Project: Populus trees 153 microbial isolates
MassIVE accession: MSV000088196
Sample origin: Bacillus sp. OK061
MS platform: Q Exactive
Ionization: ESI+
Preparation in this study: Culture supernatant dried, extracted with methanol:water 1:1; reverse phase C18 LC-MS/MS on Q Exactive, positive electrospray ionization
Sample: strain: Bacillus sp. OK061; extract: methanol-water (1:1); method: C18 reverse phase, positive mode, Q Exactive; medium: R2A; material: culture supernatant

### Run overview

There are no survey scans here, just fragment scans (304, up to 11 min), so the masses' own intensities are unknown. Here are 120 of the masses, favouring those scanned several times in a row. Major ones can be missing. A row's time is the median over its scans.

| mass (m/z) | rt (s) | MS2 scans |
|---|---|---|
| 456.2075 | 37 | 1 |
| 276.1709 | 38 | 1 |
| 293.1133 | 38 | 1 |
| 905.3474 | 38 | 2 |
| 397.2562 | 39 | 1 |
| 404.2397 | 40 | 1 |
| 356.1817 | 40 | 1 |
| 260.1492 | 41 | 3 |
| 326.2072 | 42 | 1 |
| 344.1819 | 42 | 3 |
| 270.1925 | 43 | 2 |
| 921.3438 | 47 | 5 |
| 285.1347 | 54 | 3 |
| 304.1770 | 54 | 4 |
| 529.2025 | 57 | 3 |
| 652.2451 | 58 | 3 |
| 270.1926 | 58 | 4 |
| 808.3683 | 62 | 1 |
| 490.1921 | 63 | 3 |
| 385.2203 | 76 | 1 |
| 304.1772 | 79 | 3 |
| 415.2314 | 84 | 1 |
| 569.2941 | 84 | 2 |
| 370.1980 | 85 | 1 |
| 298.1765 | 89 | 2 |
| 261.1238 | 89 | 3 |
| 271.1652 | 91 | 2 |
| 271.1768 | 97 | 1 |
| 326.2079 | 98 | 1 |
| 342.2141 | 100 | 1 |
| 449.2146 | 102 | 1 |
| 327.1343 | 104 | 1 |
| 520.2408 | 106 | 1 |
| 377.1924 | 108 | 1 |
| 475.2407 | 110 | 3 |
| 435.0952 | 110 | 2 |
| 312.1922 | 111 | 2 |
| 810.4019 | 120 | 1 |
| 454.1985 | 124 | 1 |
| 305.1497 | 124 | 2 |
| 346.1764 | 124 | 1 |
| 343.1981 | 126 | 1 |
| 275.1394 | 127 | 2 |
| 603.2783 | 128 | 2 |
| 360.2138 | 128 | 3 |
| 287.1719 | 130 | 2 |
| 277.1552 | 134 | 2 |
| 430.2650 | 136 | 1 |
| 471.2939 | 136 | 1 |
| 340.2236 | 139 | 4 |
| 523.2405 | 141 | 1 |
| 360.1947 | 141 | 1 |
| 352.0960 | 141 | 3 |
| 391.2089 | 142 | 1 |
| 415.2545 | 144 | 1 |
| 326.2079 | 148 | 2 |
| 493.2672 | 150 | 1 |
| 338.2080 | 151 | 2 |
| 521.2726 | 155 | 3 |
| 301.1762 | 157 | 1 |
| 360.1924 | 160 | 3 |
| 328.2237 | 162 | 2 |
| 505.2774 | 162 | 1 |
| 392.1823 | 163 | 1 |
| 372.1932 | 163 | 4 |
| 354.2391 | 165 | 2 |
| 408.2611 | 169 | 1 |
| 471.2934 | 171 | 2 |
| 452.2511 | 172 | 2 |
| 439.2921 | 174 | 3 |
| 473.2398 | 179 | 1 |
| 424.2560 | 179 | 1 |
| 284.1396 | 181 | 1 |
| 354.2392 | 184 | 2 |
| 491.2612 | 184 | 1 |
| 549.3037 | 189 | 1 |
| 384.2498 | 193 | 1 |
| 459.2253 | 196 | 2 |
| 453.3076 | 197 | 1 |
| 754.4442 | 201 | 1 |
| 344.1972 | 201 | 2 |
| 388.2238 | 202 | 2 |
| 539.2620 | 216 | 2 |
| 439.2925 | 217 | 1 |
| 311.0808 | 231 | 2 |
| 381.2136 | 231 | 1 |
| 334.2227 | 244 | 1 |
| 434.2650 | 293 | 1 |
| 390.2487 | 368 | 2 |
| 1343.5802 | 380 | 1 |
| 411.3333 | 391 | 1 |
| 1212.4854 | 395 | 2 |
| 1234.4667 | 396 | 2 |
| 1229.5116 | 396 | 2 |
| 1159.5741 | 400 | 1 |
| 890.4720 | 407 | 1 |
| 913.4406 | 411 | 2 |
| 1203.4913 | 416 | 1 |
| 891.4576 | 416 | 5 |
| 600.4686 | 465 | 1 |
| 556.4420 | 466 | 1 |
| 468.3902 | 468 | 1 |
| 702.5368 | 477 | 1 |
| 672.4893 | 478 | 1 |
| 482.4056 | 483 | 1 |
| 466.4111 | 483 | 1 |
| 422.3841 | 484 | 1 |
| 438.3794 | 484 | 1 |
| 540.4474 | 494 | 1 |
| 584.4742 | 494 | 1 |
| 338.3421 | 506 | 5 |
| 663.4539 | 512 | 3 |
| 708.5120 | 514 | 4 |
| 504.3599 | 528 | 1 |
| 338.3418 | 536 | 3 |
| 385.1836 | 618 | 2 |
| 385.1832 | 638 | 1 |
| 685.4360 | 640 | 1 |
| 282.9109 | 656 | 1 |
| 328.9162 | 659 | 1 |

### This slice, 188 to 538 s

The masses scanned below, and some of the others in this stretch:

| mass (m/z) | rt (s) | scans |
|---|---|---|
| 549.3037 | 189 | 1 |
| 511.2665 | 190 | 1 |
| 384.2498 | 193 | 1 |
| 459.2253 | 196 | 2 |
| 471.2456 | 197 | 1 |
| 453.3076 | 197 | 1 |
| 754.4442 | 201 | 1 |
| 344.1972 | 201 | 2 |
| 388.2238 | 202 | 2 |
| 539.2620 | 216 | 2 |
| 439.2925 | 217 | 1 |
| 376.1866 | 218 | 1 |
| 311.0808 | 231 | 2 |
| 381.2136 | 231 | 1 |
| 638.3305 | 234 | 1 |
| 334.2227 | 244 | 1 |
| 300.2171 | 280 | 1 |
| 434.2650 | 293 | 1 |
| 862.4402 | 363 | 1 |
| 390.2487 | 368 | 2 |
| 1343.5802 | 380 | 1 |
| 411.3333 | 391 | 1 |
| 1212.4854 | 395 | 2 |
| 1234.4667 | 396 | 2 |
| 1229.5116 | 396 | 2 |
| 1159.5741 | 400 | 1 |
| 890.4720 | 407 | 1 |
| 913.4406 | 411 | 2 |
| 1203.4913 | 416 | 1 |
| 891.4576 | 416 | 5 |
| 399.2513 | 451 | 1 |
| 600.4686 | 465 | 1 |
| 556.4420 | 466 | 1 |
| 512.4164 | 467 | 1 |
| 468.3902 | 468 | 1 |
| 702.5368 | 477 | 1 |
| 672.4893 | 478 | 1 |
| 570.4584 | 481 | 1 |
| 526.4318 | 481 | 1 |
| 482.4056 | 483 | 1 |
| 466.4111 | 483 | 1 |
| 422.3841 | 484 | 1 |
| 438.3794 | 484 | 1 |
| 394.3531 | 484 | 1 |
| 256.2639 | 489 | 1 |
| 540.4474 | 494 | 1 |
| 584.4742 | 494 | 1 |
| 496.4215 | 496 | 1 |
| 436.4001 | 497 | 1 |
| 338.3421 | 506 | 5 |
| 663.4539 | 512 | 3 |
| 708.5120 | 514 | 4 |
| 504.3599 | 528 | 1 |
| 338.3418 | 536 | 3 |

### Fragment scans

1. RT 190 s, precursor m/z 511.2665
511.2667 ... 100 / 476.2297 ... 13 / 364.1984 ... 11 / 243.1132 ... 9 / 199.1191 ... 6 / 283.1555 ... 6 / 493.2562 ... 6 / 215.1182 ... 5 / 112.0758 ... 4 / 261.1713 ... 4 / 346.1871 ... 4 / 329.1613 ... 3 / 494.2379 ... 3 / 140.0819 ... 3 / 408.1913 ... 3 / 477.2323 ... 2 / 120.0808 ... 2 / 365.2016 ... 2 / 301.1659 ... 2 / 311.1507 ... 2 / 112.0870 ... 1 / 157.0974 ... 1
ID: Ion C26H35N6O5+, likely [M+H]+ of C26H34N6O5; structure open. Likely class: Polypeptides.

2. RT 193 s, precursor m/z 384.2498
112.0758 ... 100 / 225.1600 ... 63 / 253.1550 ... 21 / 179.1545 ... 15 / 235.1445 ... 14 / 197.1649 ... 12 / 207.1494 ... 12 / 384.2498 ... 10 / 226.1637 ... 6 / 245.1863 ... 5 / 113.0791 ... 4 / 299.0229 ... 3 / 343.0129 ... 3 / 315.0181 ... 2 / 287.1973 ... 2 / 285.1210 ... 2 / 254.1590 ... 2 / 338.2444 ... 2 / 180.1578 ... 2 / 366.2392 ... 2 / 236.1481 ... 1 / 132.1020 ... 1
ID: Ion C19H34N3O5+, likely [M+H]+ of C19H33N3O5; structure open. Likely class: Carboxylic acids and derivatives.

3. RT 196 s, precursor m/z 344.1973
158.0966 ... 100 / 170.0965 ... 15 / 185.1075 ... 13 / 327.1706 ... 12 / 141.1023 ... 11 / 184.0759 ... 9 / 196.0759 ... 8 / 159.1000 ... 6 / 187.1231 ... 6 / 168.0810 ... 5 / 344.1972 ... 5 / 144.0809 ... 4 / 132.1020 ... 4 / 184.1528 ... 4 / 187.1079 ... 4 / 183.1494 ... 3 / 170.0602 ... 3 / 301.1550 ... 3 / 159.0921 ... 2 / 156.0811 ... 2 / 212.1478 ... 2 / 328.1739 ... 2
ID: Ion C19H26N3O3+, likely [M+H]+ of C19H25N3O3; structure open.
Candidates for C19H25N3O3 [M+H]+, with the chance of each:
- CCC(C)C(NC(=O)C1Cc2c([nH]c3ccccc23)C(C)N1)C(=O)O (in silico), p=0.11
- CC(C)CC(NC(=O)C1Cc2c([nH]c3ccccc23)C(C)N1)C(=O)O (in silico), p=0.03
- not listed, p=0.86

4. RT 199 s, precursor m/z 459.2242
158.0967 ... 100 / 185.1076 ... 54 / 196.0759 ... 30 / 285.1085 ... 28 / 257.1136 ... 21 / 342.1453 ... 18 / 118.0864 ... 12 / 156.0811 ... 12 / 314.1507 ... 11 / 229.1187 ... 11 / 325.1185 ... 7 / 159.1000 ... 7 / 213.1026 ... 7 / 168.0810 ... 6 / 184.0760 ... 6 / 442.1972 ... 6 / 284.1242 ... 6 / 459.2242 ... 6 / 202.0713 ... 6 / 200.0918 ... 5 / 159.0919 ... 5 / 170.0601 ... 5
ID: Ion C23H31N4O6+, likely [M+H]+ of C23H30N4O6; structure open. Likely class: Carboxylic acids and derivatives.

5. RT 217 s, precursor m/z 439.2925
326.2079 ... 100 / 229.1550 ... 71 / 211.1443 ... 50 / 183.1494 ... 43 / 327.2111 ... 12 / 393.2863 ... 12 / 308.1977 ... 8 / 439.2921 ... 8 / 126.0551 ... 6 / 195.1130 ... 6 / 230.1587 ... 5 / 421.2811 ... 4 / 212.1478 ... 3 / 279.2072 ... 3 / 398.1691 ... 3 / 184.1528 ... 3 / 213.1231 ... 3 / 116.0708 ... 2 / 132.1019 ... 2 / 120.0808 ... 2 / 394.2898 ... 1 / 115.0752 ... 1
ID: Ion C22H39N4O5+, likely [M+H]+ of C22H38N4O5; structure open.
Candidates for C22H38N4O5 [M+H]+, with the chance of each:
- CC(C)CC(N)C(=O)N1CCCC1C(=O)N1CCCC1C(=O)NC(CC(C)C)C(=O)O, p=0.09
- CCC(C)C(N)C(=O)N1CCCC1C(=O)N1CCCC1C(=O)NC(CC(C)C)C(=O)O (in silico), p=0.07
- CCC(C)C(NC(=O)C1CCCN1C(=O)C1CCCN1C(=O)C(N)CC(C)C)C(=O)O (in silico), p=0.04
- CCC(C)C(N)C(=O)N1CCCC1C(=O)N1CCCC1C(=O)NC(C(=O)O)C(C)CC (in silico), p=0.04
- not listed, p=0.76

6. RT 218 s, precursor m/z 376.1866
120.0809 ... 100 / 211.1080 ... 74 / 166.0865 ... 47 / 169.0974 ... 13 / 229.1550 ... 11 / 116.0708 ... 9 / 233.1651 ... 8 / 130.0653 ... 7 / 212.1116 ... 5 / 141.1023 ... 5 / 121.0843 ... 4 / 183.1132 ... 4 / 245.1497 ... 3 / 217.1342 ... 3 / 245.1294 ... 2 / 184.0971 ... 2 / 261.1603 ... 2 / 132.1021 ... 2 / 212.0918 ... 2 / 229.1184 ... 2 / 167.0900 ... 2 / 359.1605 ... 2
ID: Ion formula C19H26N3O5+; adduct and structure open.

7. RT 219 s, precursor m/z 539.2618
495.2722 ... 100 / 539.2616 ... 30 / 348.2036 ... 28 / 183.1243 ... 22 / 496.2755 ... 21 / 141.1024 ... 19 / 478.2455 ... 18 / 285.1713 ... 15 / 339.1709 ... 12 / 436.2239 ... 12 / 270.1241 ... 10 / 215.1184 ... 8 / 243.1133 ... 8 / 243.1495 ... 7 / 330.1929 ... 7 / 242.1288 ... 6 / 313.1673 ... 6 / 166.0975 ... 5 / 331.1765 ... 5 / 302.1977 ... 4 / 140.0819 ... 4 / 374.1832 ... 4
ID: Ion C27H35N6O6+, likely [M+H]+ of C27H34N6O6; structure open.

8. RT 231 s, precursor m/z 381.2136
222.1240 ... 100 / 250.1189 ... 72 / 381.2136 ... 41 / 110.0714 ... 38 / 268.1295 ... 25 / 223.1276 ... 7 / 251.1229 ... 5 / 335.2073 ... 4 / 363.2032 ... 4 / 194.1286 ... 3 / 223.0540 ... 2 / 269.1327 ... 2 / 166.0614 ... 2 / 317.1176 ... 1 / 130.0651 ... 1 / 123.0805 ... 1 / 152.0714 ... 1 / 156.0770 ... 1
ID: Ion C18H29N4O5+, likely [M+H]+ of C18H28N4O5; structure open.

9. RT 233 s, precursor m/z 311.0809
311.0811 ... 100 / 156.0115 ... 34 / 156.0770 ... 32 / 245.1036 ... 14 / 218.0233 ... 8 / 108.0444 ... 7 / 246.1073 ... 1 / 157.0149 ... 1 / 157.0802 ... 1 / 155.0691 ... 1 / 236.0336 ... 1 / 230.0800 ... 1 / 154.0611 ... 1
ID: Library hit: Sulfadimethoxine; C12H14N4O4S; [M+H]+; COc1cc(NS(=O)(=O)c2ccc(N)cc2)nc(OC)n1.

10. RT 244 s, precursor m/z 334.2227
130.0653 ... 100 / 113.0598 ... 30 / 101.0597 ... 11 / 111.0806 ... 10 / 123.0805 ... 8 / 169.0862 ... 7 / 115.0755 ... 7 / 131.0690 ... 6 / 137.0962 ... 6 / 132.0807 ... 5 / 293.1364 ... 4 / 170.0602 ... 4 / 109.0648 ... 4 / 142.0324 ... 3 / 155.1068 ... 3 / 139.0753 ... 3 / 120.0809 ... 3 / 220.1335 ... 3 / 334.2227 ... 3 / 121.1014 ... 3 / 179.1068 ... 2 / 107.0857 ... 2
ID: Ion formula C16H32NO6+; adduct and structure open.

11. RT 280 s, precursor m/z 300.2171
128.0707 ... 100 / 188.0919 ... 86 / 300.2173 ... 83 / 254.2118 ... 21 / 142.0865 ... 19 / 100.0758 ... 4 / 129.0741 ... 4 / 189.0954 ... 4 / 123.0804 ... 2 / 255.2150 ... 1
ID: Ion C16H30NO4+, likely [M+H]+ of C16H29NO4; structure open. Likely class: Carboxylic acids and derivatives.
Candidates for C16H29NO4 [M+H]+, with the chance of each:
- 4-(2-ethylhexoxy)-4-oxo-2-pyrrolidin-1-ylbutanoic acid, CCCCC(CC)COC(=O)CC(C(=O)O)N1CCCC1, p=0.22
- CCCCC(CC)COC(=O)CCN1CCCC1C(=O)O (in silico), p=0.08
- not listed, p=0.70

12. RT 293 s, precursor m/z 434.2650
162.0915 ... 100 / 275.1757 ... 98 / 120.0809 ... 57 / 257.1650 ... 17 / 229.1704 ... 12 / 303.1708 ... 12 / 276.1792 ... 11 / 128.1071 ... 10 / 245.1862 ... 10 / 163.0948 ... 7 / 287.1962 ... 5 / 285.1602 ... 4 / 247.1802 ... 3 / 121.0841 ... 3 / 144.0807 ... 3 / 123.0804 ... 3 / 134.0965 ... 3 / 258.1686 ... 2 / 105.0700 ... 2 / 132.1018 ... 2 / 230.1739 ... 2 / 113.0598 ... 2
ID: Ion C23H36N3O5+, likely [M+H]+ of C23H35N3O5; structure open.

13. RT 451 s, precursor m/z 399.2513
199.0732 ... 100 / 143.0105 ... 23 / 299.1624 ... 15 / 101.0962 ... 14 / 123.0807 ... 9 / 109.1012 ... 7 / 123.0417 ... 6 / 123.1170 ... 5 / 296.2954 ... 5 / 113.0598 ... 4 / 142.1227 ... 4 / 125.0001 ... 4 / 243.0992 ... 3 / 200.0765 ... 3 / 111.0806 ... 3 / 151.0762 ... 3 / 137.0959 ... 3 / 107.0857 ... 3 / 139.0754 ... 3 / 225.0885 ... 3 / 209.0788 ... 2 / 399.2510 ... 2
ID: Level 3: C18H39O7P | [M+H]+ | Tri(butoxyethyl)phosphate or isomer | CCCCOCCOP(=O)(OCCOCCCC)OCCOCCCC

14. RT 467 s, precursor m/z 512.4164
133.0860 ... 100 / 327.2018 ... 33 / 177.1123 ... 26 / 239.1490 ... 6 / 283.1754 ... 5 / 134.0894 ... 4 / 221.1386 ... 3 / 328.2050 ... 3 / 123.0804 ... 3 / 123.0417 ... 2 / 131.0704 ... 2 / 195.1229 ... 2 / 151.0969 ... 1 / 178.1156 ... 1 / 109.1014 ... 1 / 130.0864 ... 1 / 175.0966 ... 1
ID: Ion C26H58NO8+, likely [M+NH4]+ of C26H54O8; structure open.
Candidates for C26H54O8 [M+NH4]+, with the chance of each:
- Dodecylheptaglycol, CCCCCCCCCCCCOCCOCCOCCOCCOCCOCCOCCO, p=0.38
- CCCCCCCCCCC(C)OCCOCCOCCOCCOCCOCCOCCO (in silico), p=0.04
- CCCCCCCC(CCCC)OCCOCCOCCOCCOCCOCCOCCO, p=0.04
- not listed, p=0.54

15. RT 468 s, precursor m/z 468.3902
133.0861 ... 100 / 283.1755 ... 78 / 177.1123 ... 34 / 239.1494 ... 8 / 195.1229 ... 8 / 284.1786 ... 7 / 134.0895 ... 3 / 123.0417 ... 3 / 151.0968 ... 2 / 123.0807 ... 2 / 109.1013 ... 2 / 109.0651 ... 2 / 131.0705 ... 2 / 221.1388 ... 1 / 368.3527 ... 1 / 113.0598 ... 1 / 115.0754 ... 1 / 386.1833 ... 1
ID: Ion C24H54NO7+, likely [M+NH4]+ of C24H50O7; structure open.

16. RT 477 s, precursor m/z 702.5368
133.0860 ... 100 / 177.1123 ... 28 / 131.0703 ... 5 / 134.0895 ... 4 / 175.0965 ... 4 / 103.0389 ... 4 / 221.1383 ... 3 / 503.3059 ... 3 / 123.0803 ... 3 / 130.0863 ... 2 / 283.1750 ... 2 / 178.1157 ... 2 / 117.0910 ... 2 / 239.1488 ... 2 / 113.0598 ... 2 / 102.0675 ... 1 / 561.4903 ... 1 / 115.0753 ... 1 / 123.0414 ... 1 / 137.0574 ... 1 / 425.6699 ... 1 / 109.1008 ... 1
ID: Ion C35H76NO12+, likely [M+NH4]+ of C35H72O12; structure open.
Candidates for C35H72O12 [M+NH4]+, with the chance of each:
- CCCCCCCCCCCCCOCCOCCOCCOCCOCCOCCOCCOCCOCCOCCOCCO, p=0.26
- CC(C)CCCCCCCCCCOCCOCCOCCOCCOCCOCCOCCOCCOCCOCCOCCO, p=0.11
- not listed, p=0.63

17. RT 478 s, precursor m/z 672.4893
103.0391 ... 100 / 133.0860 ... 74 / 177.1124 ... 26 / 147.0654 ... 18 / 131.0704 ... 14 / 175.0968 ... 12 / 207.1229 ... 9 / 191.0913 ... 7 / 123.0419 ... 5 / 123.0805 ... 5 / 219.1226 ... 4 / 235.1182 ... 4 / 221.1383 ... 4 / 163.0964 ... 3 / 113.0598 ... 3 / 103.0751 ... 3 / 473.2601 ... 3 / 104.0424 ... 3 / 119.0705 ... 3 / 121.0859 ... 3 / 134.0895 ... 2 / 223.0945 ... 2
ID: Ion C33H70NO12+, likely [M+NH4]+ of C33H66O12; structure open.
Candidates for C33H66O12 [M+NH4]+, with the chance of each:
- CCCCCCCCCCCCCOCCOCCOCCOCCOCCOCCOCCOCCOCCOCC(=O)O, p=0.34
- CCCCCCCCCCCCCOC(=O)COCCOCCOCCOCCOCCOCCOCCOCCOCCO (in silico), p=0.04
- not listed, p=0.62

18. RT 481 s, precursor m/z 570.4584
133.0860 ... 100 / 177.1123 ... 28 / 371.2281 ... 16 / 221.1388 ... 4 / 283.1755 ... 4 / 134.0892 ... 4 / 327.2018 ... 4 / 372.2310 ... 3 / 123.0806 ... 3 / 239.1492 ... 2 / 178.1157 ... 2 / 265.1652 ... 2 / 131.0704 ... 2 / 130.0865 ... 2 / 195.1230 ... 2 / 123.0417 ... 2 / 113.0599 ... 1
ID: Ion C29H64NO9+, likely [M+NH4]+ of C29H60O9; structure open.
Candidates for C29H60O9 [M+NH4]+, with the chance of each:
- CCCCCCCCCCCC(C)OCCOCCOCCOCCOCCOCCOCCOCCO, p=0.27
- CCCCCCCCCCCCCOCCOCCOCCOCCOCCOCCOCCOCCO, p=0.18
- not listed, p=0.55

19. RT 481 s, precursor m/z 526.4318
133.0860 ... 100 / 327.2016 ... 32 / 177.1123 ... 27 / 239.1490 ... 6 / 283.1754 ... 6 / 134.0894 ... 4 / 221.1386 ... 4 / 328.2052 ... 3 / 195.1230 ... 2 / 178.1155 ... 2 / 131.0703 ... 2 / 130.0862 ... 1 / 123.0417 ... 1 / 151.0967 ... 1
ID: Ion C27H60NO8+, likely [M+NH4]+ of C27H56O8; structure open.
Candidates for C27H56O8 [M+NH4]+, with the chance of each:
- CCCCCCCCCCCCCOCCOCCOCCOCCOCCOCCOCCO, p=0.17
- CCCCCCCCCCCC(C)OCCOCCOCCOCCOCCOCCOCCO (in silico), p=0.09
- not listed, p=0.74

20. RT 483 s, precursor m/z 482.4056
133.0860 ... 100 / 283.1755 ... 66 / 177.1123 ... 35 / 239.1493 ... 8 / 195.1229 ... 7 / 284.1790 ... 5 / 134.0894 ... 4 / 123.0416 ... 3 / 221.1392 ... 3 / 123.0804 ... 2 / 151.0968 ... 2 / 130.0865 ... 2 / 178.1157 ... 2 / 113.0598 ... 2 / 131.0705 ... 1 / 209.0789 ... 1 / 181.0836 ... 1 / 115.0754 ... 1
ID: Ion C25H56NO7+, likely [M+NH4]+ of C25H52O7; structure open. Likely class: Organooxygen compounds.
Candidates for C25H52O7 [M+NH4]+, with the chance of each:
- CCCCCCCCCCCCCOCCOCCOCCOCCOCCOCCO, p=0.24
- CCCCCCCCCCCC(C)OCCOCCOCCOCCOCCOCCO (in silico), p=0.08
- not listed, p=0.68

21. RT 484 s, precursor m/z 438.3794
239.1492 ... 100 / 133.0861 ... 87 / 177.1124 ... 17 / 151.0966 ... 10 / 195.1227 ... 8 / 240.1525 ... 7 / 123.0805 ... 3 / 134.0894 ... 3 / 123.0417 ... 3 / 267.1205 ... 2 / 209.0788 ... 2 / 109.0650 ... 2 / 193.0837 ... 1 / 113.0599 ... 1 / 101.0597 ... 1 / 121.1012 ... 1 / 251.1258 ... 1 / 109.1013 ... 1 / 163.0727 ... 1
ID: Ion C23H52NO6+, likely [M+NH4]+ of C23H48O6; structure open.
Candidates for C23H48O6 [M+NH4]+, with the chance of each:
- 2-[2-[2-[2-(2-tridecoxyethoxy)ethoxy]ethoxy]ethoxy]ethanol, CCCCCCCCCCCCCOCCOCCOCCOCCOCCO, p=0.13
- CCCCCCCCCCCC(C)OCCOCCOCCOCCOCCO (in silico), p=0.12
- not listed, p=0.75

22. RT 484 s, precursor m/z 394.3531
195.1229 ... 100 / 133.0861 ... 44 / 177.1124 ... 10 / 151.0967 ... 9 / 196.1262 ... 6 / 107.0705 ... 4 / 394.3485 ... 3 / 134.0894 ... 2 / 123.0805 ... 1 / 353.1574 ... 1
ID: Ion C21H48NO5+, likely [M+NH4]+ of C21H44O5; structure open.
Candidates for C21H44O5 [M+NH4]+, with the chance of each:
- 2-[2-[2-(2-tridecoxyethoxy)ethoxy]ethoxy]ethanol, CCCCCCCCCCCCCOCCOCCOCCOCCO, p=0.43
- 2-[2-[2-(2-tridecan-7-yloxyethoxy)ethoxy]ethoxy]ethanol, CCCCCCC(CCCCCC)OCCOCCOCCOCCO, p=0.03
- CCCCCCCCCCCC(C)OCCOCCOCCOCCO (in silico), p=0.03
- not listed, p=0.51

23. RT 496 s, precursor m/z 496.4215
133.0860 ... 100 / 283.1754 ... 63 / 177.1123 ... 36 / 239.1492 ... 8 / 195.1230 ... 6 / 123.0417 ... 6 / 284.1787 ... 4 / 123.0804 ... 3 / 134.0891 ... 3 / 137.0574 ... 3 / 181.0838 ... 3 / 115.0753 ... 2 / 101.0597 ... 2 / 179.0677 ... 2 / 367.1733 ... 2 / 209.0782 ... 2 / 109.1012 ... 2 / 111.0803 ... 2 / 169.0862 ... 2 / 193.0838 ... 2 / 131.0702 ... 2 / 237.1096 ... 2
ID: Ion C26H58NO7+, likely [M+NH4]+ of C26H54O7; structure open.
Candidates for C26H54O7 [M+NH4]+, with the chance of each:
- 3,6,9,12,15,18-Hexaoxadotriacontan-1-ol, CCCCCCCCCCCCCCOCCOCCOCCOCCOCCOCCO, p=0.43
- CCCCCCCCCCCCC(C)OCCOCCOCCOCCOCCOCCO (in silico), p=0.07
- not listed, p=0.50

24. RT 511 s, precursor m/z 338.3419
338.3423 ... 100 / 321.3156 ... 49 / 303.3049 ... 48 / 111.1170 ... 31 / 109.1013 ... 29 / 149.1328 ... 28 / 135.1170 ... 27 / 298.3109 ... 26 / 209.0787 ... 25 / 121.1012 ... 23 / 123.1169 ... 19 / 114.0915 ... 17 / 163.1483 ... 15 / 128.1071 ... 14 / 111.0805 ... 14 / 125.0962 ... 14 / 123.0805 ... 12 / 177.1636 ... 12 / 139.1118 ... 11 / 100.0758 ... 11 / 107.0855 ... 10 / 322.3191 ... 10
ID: Level 3: C22H43NO | [M+H]+ | FA 22:1 amide or isomer. Double-bond position and branching are not determined.

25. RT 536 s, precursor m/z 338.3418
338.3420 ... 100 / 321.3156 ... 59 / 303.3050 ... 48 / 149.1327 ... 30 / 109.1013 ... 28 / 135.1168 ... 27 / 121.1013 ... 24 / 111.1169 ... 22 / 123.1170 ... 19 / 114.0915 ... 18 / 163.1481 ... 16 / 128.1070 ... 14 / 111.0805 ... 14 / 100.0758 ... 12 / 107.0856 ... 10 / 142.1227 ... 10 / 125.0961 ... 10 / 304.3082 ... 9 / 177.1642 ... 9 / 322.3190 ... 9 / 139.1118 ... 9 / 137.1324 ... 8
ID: [M+H]+ of FA 22:1 amide, C22H43NO; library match, given at the level the spectrum supports. The chain is known only by its carbons and double bonds.

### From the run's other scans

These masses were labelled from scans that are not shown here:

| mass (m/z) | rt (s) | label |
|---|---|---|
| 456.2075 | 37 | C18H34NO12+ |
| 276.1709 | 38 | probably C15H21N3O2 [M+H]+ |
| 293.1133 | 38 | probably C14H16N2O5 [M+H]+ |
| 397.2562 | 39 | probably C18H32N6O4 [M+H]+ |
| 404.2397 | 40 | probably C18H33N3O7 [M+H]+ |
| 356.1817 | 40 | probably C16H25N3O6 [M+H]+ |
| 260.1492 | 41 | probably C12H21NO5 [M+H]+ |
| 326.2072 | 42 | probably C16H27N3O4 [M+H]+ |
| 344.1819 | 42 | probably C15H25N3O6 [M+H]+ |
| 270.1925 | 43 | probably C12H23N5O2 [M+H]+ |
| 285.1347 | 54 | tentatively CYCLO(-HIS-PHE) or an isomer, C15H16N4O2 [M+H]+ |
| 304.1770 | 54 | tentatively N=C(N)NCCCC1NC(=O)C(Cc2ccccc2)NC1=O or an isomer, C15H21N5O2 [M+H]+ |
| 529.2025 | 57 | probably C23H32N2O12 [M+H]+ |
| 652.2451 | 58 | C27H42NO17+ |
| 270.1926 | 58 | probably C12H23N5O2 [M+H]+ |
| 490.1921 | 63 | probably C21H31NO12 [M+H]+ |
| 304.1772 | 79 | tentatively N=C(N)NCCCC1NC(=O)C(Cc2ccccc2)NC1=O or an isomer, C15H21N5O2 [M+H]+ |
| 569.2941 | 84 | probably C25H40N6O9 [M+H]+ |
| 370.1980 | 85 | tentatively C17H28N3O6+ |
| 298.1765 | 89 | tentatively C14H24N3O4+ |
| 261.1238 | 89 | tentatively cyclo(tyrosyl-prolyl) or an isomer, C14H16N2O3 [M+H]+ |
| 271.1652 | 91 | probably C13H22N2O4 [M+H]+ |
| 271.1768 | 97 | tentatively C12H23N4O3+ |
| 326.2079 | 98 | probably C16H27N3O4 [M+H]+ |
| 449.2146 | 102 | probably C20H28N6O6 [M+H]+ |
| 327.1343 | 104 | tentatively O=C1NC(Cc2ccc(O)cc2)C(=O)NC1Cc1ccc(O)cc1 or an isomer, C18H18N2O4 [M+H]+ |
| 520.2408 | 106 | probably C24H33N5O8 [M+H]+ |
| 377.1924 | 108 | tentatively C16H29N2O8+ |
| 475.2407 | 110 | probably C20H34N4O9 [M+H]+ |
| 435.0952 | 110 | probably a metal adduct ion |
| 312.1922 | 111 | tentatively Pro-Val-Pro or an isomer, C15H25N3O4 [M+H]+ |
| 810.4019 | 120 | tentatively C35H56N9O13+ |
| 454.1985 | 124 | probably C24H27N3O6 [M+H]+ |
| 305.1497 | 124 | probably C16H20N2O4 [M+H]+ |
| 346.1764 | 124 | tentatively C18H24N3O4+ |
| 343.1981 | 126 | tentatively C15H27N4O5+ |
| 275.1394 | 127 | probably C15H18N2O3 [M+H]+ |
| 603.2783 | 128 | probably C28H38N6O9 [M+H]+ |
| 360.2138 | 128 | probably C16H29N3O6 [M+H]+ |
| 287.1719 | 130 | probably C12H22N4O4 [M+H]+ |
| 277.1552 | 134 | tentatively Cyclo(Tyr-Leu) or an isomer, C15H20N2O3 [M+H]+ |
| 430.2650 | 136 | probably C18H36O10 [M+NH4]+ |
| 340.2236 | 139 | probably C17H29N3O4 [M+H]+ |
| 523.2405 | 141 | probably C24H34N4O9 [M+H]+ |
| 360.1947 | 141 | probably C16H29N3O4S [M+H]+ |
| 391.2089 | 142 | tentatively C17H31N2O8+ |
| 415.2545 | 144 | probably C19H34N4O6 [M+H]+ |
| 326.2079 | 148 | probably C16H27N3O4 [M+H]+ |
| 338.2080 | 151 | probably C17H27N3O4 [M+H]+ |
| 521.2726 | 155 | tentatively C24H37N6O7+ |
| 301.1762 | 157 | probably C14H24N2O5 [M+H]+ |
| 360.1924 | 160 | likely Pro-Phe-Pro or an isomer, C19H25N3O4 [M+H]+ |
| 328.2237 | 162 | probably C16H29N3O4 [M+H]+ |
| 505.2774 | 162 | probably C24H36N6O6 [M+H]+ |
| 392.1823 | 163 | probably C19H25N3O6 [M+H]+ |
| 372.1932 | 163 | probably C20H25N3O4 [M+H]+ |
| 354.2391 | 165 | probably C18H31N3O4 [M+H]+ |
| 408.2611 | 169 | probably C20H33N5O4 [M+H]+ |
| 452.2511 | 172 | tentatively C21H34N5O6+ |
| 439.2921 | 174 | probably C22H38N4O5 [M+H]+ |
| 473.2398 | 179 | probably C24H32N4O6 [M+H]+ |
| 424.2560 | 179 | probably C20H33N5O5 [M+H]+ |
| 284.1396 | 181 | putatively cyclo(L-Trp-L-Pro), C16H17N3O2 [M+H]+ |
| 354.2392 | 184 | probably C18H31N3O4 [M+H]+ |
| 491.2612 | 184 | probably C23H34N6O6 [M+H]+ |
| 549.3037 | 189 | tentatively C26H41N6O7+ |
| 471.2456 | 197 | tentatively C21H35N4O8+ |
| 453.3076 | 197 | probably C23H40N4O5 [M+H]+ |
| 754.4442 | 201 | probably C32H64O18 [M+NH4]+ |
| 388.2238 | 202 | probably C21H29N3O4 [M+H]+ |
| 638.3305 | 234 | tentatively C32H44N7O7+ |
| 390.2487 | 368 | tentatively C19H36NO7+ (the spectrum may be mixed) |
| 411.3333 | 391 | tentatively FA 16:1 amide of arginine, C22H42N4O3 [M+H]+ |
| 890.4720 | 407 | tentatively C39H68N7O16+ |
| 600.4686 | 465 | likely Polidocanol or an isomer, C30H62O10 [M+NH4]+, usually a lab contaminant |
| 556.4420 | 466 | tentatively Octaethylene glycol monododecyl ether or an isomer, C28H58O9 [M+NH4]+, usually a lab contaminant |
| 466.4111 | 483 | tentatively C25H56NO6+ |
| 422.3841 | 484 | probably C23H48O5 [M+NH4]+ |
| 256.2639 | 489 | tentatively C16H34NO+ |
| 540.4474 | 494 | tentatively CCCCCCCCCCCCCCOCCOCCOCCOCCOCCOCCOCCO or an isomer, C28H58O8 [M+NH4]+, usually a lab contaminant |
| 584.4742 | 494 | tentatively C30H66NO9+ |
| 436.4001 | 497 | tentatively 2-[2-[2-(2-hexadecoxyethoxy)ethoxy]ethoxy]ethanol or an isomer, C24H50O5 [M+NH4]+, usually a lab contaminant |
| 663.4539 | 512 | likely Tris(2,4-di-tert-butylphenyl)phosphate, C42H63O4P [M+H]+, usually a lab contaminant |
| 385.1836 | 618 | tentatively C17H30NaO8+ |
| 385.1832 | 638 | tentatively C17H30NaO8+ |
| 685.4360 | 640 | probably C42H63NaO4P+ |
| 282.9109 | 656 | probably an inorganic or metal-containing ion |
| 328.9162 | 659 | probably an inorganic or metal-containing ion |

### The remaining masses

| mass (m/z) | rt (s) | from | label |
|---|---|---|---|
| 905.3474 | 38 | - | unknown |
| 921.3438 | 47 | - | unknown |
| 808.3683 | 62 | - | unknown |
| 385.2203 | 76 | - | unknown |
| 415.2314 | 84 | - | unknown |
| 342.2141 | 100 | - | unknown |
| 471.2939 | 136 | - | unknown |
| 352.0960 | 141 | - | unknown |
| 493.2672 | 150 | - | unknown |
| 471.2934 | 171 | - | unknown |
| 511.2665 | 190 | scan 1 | probably C26H34N6O5 [M+H]+ |
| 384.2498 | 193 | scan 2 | probably C19H33N3O5 [M+H]+ |
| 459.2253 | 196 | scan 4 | probably C23H30N4O6 [M+H]+ |
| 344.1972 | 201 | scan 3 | probably C19H25N3O3 [M+H]+ |
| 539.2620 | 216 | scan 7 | probably C27H34N6O6 [M+H]+ |
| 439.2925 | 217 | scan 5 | probably C22H38N4O5 [M+H]+ |
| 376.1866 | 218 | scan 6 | C19H26N3O5+ |
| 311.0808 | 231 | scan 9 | putatively Sulfadimethoxine, C12H14N4O4S [M+H]+, often an added standard |
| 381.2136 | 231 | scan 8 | probably C18H28N4O5 [M+H]+ |
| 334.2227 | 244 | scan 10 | C16H32NO6+ |
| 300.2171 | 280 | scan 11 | probably C16H29NO4 [M+H]+ |
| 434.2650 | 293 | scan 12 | probably C23H35N3O5 [M+H]+ |
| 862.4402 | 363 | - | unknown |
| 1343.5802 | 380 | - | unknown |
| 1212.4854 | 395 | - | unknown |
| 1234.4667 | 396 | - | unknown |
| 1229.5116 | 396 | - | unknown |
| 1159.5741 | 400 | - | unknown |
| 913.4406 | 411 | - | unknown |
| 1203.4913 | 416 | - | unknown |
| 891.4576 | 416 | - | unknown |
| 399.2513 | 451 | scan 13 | tentatively Tri(butoxyethyl)phosphate or an isomer, C18H39O7P [M+H]+, usually a lab contaminant |
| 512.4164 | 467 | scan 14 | probably C26H54O8 [M+NH4]+ |
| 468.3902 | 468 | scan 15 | probably C24H50O7 [M+NH4]+ |
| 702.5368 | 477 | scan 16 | probably C35H72O12 [M+NH4]+ |
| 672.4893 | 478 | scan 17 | probably C33H66O12 [M+NH4]+ |
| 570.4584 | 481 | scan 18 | probably C29H60O9 [M+NH4]+, in a PEG-type series, so probably a contaminant |
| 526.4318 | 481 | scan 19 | probably C27H56O8 [M+NH4]+, in a PEG-type series, so probably a contaminant |
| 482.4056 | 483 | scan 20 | probably C25H52O7 [M+NH4]+, in a PEG-type series, so probably a contaminant |
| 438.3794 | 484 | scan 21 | probably C23H48O6 [M+NH4]+, in a PEG-type series, so probably a contaminant |
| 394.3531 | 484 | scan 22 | probably C21H44O5 [M+NH4]+, in a PEG-type series, so probably a contaminant |
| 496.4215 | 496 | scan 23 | probably C26H54O7 [M+NH4]+ |
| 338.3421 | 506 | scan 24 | tentatively FA 22:1 amide or an isomer, C22H43NO [M+H]+, usually a lab contaminant |
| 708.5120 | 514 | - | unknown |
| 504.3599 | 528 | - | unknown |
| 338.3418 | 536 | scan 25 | putatively FA 22:1 amide, C22H43NO [M+H]+, usually a lab contaminant |